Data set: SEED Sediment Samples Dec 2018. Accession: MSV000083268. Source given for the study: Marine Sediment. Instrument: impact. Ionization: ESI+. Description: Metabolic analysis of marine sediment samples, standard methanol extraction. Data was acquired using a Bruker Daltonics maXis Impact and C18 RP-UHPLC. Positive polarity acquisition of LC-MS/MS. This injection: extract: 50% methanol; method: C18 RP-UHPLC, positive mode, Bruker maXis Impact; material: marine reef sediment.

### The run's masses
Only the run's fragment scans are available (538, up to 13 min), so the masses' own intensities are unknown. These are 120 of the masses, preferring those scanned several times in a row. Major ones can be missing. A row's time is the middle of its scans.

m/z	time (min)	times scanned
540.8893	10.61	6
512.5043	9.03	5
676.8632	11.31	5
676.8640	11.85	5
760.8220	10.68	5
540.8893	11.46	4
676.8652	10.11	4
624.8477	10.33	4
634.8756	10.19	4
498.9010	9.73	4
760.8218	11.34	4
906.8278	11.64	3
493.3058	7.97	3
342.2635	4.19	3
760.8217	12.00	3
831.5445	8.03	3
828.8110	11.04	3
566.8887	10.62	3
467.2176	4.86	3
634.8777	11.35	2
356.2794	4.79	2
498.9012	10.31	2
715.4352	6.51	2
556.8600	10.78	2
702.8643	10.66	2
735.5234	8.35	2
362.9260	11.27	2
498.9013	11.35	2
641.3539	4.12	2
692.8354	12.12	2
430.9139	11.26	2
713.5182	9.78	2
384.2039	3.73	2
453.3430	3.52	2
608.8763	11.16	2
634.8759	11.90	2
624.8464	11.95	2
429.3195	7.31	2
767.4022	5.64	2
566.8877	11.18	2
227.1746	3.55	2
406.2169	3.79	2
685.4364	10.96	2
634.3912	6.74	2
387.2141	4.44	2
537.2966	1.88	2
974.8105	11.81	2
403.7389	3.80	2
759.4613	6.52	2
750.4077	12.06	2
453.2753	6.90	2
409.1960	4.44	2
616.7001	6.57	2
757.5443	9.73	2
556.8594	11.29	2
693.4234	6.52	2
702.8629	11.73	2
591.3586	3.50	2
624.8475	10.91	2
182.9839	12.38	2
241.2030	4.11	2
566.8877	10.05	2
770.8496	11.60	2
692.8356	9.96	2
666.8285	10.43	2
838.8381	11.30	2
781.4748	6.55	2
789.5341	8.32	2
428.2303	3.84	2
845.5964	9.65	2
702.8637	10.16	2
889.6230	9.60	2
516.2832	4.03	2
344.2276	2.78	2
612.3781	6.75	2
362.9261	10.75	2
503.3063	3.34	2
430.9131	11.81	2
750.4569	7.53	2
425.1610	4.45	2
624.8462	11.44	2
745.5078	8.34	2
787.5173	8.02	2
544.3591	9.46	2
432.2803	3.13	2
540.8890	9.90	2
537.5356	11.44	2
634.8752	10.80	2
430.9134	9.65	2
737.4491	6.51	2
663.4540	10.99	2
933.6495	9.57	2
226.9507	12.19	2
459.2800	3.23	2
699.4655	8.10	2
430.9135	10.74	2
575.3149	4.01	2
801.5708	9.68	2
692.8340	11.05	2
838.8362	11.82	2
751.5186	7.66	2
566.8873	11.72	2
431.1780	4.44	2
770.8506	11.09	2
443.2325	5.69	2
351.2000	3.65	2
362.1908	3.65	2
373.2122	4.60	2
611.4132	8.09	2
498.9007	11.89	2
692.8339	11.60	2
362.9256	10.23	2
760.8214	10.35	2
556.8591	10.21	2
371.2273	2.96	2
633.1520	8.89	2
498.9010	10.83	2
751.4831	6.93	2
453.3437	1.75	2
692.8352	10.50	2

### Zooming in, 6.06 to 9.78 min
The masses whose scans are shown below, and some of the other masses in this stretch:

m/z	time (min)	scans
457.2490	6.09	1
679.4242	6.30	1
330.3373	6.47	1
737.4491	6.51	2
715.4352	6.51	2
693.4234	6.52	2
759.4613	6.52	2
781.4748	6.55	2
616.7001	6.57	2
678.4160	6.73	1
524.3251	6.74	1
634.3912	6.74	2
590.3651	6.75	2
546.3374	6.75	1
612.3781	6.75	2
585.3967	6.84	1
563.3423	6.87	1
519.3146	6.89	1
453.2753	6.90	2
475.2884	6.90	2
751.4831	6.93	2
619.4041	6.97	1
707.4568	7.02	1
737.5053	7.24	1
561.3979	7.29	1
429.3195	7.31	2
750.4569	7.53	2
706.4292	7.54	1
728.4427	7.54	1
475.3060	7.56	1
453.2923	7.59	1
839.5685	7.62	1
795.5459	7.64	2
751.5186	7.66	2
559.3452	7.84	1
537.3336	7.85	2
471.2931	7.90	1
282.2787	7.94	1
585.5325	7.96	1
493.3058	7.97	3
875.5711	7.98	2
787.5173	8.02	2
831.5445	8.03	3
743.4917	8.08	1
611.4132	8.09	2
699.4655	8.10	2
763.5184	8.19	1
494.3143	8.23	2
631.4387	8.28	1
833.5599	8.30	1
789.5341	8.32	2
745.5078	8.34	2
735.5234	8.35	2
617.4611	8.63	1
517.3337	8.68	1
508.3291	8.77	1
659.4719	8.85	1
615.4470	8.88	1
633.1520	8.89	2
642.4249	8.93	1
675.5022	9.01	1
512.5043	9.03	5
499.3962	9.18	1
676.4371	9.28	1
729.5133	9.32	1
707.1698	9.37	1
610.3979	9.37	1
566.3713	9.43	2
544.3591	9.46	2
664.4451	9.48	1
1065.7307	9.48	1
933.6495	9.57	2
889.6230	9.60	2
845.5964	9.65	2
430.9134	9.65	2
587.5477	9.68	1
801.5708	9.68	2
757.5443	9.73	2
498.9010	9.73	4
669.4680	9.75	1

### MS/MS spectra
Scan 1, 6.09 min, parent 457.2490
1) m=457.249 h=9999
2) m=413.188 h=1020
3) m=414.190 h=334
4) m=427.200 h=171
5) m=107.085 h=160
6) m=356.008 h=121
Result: Composition C29H33N2O3+; not identified further. A better scan would help confirm this.

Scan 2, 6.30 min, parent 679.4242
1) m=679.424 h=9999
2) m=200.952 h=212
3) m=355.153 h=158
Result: Ion formula probably C42H55N4O4+. A better scan would help confirm this.

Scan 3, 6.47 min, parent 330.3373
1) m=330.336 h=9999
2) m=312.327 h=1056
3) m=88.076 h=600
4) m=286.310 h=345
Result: Composition C20H44NO2+; not identified further.

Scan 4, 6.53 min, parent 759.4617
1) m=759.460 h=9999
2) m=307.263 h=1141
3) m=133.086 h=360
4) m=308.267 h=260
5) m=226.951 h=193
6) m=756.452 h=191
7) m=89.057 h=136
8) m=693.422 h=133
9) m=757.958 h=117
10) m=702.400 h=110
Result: Small ions: 133.086 C6H13O3+. Often a marker: 133.086 (polyethylene glycol unit); isomers are possible. No confident formula. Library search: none.

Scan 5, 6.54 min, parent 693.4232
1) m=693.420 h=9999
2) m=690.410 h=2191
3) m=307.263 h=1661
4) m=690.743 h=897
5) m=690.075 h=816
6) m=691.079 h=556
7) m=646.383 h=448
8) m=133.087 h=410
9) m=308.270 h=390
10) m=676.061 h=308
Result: No confident formula. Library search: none.

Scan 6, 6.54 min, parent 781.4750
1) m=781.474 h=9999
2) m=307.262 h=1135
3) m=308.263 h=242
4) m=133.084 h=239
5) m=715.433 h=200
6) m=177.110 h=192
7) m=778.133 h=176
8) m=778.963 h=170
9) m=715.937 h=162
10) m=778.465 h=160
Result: Ion formula probably C42H69O13+. A better scan would help confirm this.

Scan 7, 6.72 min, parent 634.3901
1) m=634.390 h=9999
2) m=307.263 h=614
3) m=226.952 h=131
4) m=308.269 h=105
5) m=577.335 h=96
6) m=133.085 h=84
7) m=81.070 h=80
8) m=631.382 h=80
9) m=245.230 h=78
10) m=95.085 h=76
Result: Small ions: 81.070 C6H9+. No confident formula. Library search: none.

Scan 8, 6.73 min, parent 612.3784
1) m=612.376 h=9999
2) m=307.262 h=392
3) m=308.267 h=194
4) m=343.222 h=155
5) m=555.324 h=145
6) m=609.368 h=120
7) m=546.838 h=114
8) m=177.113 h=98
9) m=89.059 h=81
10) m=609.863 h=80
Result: Small ions: 89.059 C4H9O2+. Often a marker: 89.059 (polyethylene glycol unit); isomers are possible. No confident formula. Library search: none.

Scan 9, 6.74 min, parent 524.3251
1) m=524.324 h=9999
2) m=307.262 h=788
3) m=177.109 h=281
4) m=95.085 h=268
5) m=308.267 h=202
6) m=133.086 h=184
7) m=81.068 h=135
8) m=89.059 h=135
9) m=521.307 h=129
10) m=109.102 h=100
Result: Small ions: 133.086 C6H13O3+, 95.085 C7H11+, 89.059 C4H9O2+. Often a marker: 133.086 (polyethylene glycol unit), 89.059 (polyethylene glycol unit); isomers are possible. No confident formula. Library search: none.

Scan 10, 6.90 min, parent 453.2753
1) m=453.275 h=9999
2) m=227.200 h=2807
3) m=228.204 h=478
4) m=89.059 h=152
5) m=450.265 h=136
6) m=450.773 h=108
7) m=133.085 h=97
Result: [M+H]+ of C27H36N2O4; best candidate, uncertain: Repaglinide, CCOc1cc(CC(=O)NC(CC(C)C)c2ccccc2N2CCCCC2)ccc1C(=O)O. A better scan would help confirm this. Confidence 0.56.
Ranked candidates for C27H36N2O4 [M+H]+: 56% Repaglinide, CCOc1cc(CC(=O)NC(CC(C)C)c2ccccc2N2CCCCC2)ccc1C(=O)O | 44% other
Fragment ions: 227.200 C14H27O2+ | 453.275 C27H37N2O4+ (precursor)

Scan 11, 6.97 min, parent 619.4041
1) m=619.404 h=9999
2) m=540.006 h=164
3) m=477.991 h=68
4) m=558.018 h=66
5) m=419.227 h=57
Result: Ion formula probably C30H60NaO11+. A better scan would help confirm this.

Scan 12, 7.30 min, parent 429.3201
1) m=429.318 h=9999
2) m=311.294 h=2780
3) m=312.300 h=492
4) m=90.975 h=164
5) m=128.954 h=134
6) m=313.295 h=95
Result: Formula candidates: C24H45O6+, score 0.09. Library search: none.

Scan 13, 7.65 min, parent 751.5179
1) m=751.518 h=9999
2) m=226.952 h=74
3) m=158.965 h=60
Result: Ion formula probably C37H76NaO13+. Another ion of the same compound would help confirm this.

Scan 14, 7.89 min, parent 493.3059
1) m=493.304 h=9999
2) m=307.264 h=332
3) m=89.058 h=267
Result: Ion formula probably C30H41N2O4+. A better scan would help confirm this.

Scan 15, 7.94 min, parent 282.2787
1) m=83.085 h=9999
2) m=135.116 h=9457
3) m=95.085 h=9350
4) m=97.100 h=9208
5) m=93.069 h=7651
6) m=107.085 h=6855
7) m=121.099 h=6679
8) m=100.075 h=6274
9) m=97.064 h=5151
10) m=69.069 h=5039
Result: A weak lead: FA 18:1 amide, C18H35NO, [M+H]+. Confidence 0.51.
Fragment ions: 69.069 C5H9+ | 83.085 C6H11+ | 93.069 C7H9+ | 95.085 C7H11+ | 97.064 C6H9O+ | 97.100 C7H13+ | 100.075 C5H10NO+ | 107.085 C8H11+ | 135.116 C10H15+

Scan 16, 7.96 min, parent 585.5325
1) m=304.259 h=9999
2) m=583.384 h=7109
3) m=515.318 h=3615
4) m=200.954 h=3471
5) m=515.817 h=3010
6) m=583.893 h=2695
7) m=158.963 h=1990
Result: Comes out with scan 15, and the two masses fit one molecule, C18H35NO, as [M+H]+ there and [2M+Na]+ here. So this ion is probably C36H70N2NaO2+.

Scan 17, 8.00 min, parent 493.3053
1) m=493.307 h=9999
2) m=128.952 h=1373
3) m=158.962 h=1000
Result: Ion formula probably C30H41N2O4+. A better scan would help confirm this.

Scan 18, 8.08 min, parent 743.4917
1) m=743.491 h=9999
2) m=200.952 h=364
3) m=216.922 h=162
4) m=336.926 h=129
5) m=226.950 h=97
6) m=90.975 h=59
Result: Composition C38H72NaO12+; not identified further. Another ion of the same compound would help confirm this.

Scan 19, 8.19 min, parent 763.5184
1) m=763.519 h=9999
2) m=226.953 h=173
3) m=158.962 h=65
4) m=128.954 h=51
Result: Ion formula probably C38H76NaO13+. A better scan would help confirm this.

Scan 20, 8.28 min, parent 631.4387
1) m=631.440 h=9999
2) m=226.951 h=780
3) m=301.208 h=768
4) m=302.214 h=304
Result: Ion formula probably C32H64NaO10+. Another ion of the same compound would help confirm this.

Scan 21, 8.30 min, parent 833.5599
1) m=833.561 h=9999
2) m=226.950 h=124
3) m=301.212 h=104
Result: Ion formula probably C42H82NaO14+. Another ion of the same compound would help confirm this.

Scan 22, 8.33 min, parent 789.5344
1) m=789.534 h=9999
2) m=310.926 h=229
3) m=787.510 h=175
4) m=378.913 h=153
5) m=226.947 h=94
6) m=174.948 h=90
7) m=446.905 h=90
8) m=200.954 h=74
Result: Ion formula probably C40H78NaO13+. Another ion of the same compound would help confirm this.

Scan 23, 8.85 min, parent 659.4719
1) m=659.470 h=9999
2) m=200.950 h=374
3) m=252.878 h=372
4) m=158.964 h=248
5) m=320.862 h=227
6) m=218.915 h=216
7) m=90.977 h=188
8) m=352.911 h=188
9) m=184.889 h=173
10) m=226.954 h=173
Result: Ion formula probably C34H68NaO10+. Another ion of the same compound would help confirm this.

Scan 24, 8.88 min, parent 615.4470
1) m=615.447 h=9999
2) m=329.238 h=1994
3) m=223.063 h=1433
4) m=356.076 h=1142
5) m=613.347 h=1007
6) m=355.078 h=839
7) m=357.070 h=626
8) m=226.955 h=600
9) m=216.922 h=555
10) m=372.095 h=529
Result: Likely siloxane background ion. A better scan would help confirm this. Confidence 0.84.

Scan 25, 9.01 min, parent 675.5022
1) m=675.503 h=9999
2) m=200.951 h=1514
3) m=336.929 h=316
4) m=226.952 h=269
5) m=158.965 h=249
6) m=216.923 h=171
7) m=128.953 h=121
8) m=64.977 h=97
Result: Likely inorganic or metal-containing ion. Confidence 0.80.

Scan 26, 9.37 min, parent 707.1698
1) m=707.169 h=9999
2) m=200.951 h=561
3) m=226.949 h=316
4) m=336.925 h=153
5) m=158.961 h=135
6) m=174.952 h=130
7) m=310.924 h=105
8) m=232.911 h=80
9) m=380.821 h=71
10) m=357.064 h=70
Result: Likely siloxane background ion. A better scan would help confirm this. Confidence 0.90.

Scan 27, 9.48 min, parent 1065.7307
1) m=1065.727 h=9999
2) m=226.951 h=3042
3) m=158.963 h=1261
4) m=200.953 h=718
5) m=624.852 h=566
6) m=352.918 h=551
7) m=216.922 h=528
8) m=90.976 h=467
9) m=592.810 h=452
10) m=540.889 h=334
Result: Ion formula probably C56H105O18+. Another ion of the same compound would help confirm this.

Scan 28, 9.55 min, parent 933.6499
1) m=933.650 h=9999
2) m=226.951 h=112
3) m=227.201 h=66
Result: Ion formula probably C48H94NaO15+. Another ion of the same compound would help confirm this.

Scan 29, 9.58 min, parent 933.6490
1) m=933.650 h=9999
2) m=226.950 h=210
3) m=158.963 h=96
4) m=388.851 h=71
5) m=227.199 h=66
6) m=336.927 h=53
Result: Ion formula probably C48H94NaO15+. Another ion of the same compound would help confirm this.

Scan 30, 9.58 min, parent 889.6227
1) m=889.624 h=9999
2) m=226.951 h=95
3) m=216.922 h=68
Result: Ion formula probably C46H90NaO14+. A better scan would help confirm this.

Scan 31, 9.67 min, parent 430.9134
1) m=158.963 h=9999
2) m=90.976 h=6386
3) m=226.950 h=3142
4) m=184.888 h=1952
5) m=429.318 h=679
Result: Likely salt cluster ion. Confidence 0.84.

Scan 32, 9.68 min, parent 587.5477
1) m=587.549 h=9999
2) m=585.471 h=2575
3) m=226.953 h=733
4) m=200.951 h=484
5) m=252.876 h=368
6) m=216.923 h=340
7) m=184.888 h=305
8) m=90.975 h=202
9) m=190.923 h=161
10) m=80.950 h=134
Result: Likely inorganic or metal-containing ion. Confidence 0.80.

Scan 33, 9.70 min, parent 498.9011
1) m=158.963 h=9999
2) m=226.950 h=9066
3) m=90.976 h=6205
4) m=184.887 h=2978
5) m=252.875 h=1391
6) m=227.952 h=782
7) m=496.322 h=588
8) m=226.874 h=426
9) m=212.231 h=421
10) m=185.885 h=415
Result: Likely salt cluster ion. Confidence 0.96.

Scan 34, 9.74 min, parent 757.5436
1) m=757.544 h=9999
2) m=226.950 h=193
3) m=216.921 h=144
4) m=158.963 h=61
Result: Ion formula probably C40H78NaO11+. Another ion of the same compound would help confirm this.

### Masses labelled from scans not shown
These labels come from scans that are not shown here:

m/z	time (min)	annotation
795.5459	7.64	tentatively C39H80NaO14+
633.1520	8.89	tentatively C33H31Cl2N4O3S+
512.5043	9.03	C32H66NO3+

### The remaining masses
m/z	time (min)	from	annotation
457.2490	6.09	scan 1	probably C29H33N2O3+
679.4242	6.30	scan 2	tentatively C42H55N4O4+
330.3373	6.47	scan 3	probably C20H44NO2+
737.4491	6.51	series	likely a PEG-type polymer or detergent, in a series 44.026 Da apart in neutral mass
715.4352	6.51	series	likely a PEG-type polymer or detergent, in a series 44.026 Da apart in neutral mass
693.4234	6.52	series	likely a PEG-type polymer or detergent, in a series 44.026 Da apart in neutral mass
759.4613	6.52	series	likely a PEG-type polymer or detergent, in a series 44.026 Da apart in neutral mass
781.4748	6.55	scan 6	tentatively C42H69O13+, in a PEG-type series, so probably a contaminant
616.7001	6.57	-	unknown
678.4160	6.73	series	likely a PEG-type polymer or detergent, in a series 44.026 Da apart in neutral mass
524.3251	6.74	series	likely a PEG-type polymer or detergent, in a series 44.026 Da apart in neutral mass
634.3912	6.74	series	likely a PEG-type polymer or detergent, in a series 44.026 Da apart in neutral mass
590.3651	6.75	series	likely a PEG-type polymer or detergent, in a series 44.026 Da apart in neutral mass
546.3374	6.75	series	likely a PEG-type polymer or detergent, in a series 44.026 Da apart in neutral mass
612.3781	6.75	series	likely a PEG-type polymer or detergent, in a series 44.026 Da apart in neutral mass
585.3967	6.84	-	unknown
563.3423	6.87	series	likely a PEG-type polymer or detergent, in a series 44.026 Da apart in neutral mass
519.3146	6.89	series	likely a PEG-type polymer or detergent, in a series 44.026 Da apart in neutral mass
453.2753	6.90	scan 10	tentatively Repaglinide, C27H36N2O4 [M+H]+
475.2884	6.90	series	likely a PEG-type polymer or detergent, in a series 44.026 Da apart in neutral mass
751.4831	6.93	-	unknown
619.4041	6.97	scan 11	tentatively C30H60NaO11+
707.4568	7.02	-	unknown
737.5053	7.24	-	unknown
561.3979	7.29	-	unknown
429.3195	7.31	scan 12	unknown
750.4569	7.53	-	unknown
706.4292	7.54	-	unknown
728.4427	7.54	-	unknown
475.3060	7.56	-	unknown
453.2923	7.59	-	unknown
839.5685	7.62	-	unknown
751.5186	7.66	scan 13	tentatively C37H76NaO13+
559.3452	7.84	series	likely a PEG-type polymer or detergent, in a series 44.026 Da apart in neutral mass
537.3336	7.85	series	likely a PEG-type polymer or detergent, in a series 44.026 Da apart in neutral mass
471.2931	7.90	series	likely a PEG-type polymer or detergent, in a series 44.026 Da apart in neutral mass
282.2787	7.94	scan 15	tentatively FA 18:1 amide, C18H35NO [M+H]+, usually a lab contaminant
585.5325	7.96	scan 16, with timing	probably [2M+Na]+ of the molecule that gives 282.2787 (tentatively FA 18:1 amide), usually a lab contaminant
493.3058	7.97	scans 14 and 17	tentatively C30H41N2O4+
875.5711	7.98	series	likely a PEG-type polymer or detergent, in a series 44.026 Da apart in neutral mass
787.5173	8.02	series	likely a PEG-type polymer or detergent, in a series 44.026 Da apart in neutral mass
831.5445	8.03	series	likely a PEG-type polymer or detergent, in a series 44.026 Da apart in neutral mass
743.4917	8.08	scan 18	probably C38H72NaO12+, in a PEG-type series, so probably a contaminant
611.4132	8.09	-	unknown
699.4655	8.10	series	likely a PEG-type polymer or detergent, in a series 44.026 Da apart in neutral mass
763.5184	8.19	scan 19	tentatively C38H76NaO13+
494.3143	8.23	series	likely a PEG-type polymer or detergent, in a series 44.026 Da apart in neutral mass
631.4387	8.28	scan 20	tentatively C32H64NaO10+
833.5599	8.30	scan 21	tentatively C42H82NaO14+
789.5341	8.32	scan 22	tentatively C40H78NaO13+
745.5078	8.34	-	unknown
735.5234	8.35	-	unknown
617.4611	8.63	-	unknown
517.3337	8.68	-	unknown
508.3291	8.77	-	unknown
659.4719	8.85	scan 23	tentatively C34H68NaO10+
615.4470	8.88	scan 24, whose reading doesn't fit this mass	unknown
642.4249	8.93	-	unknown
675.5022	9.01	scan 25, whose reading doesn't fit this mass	unknown
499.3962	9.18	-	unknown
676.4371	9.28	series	likely a PEG-type polymer or detergent, in a series 44.026 Da apart in neutral mass
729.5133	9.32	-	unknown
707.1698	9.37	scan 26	probably a siloxane background ion
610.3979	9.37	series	likely a PEG-type polymer or detergent, in a series 44.026 Da apart in neutral mass
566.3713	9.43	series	likely a PEG-type polymer or detergent, in a series 44.026 Da apart in neutral mass
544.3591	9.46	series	likely a PEG-type polymer or detergent, in a series 44.026 Da apart in neutral mass
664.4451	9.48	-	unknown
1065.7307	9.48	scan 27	tentatively C56H105O18+, in a PEG-type series, so probably a contaminant
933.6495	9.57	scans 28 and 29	tentatively C48H94NaO15+, in a PEG-type series, so probably a contaminant
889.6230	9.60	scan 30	tentatively C46H90NaO14+, in a PEG-type series, so probably a contaminant
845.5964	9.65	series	likely a PEG-type polymer or detergent, in a series 44.026 Da apart in neutral mass
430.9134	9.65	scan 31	probably a salt cluster ion
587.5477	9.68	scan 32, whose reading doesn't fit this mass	unknown
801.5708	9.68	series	likely a PEG-type polymer or detergent, in a series 44.026 Da apart in neutral mass
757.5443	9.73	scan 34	tentatively C40H78NaO11+, in a PEG-type series, so probably a contaminant
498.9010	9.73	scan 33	probably a salt cluster ion
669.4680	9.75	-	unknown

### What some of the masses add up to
- At 7.94 min, 2 masses probably come from one molecule, tentatively FA 18:1 amide (C18H35NO), usually a lab contaminant: 282.2787 [M+H]+ and 585.5325 [2M+Na]+.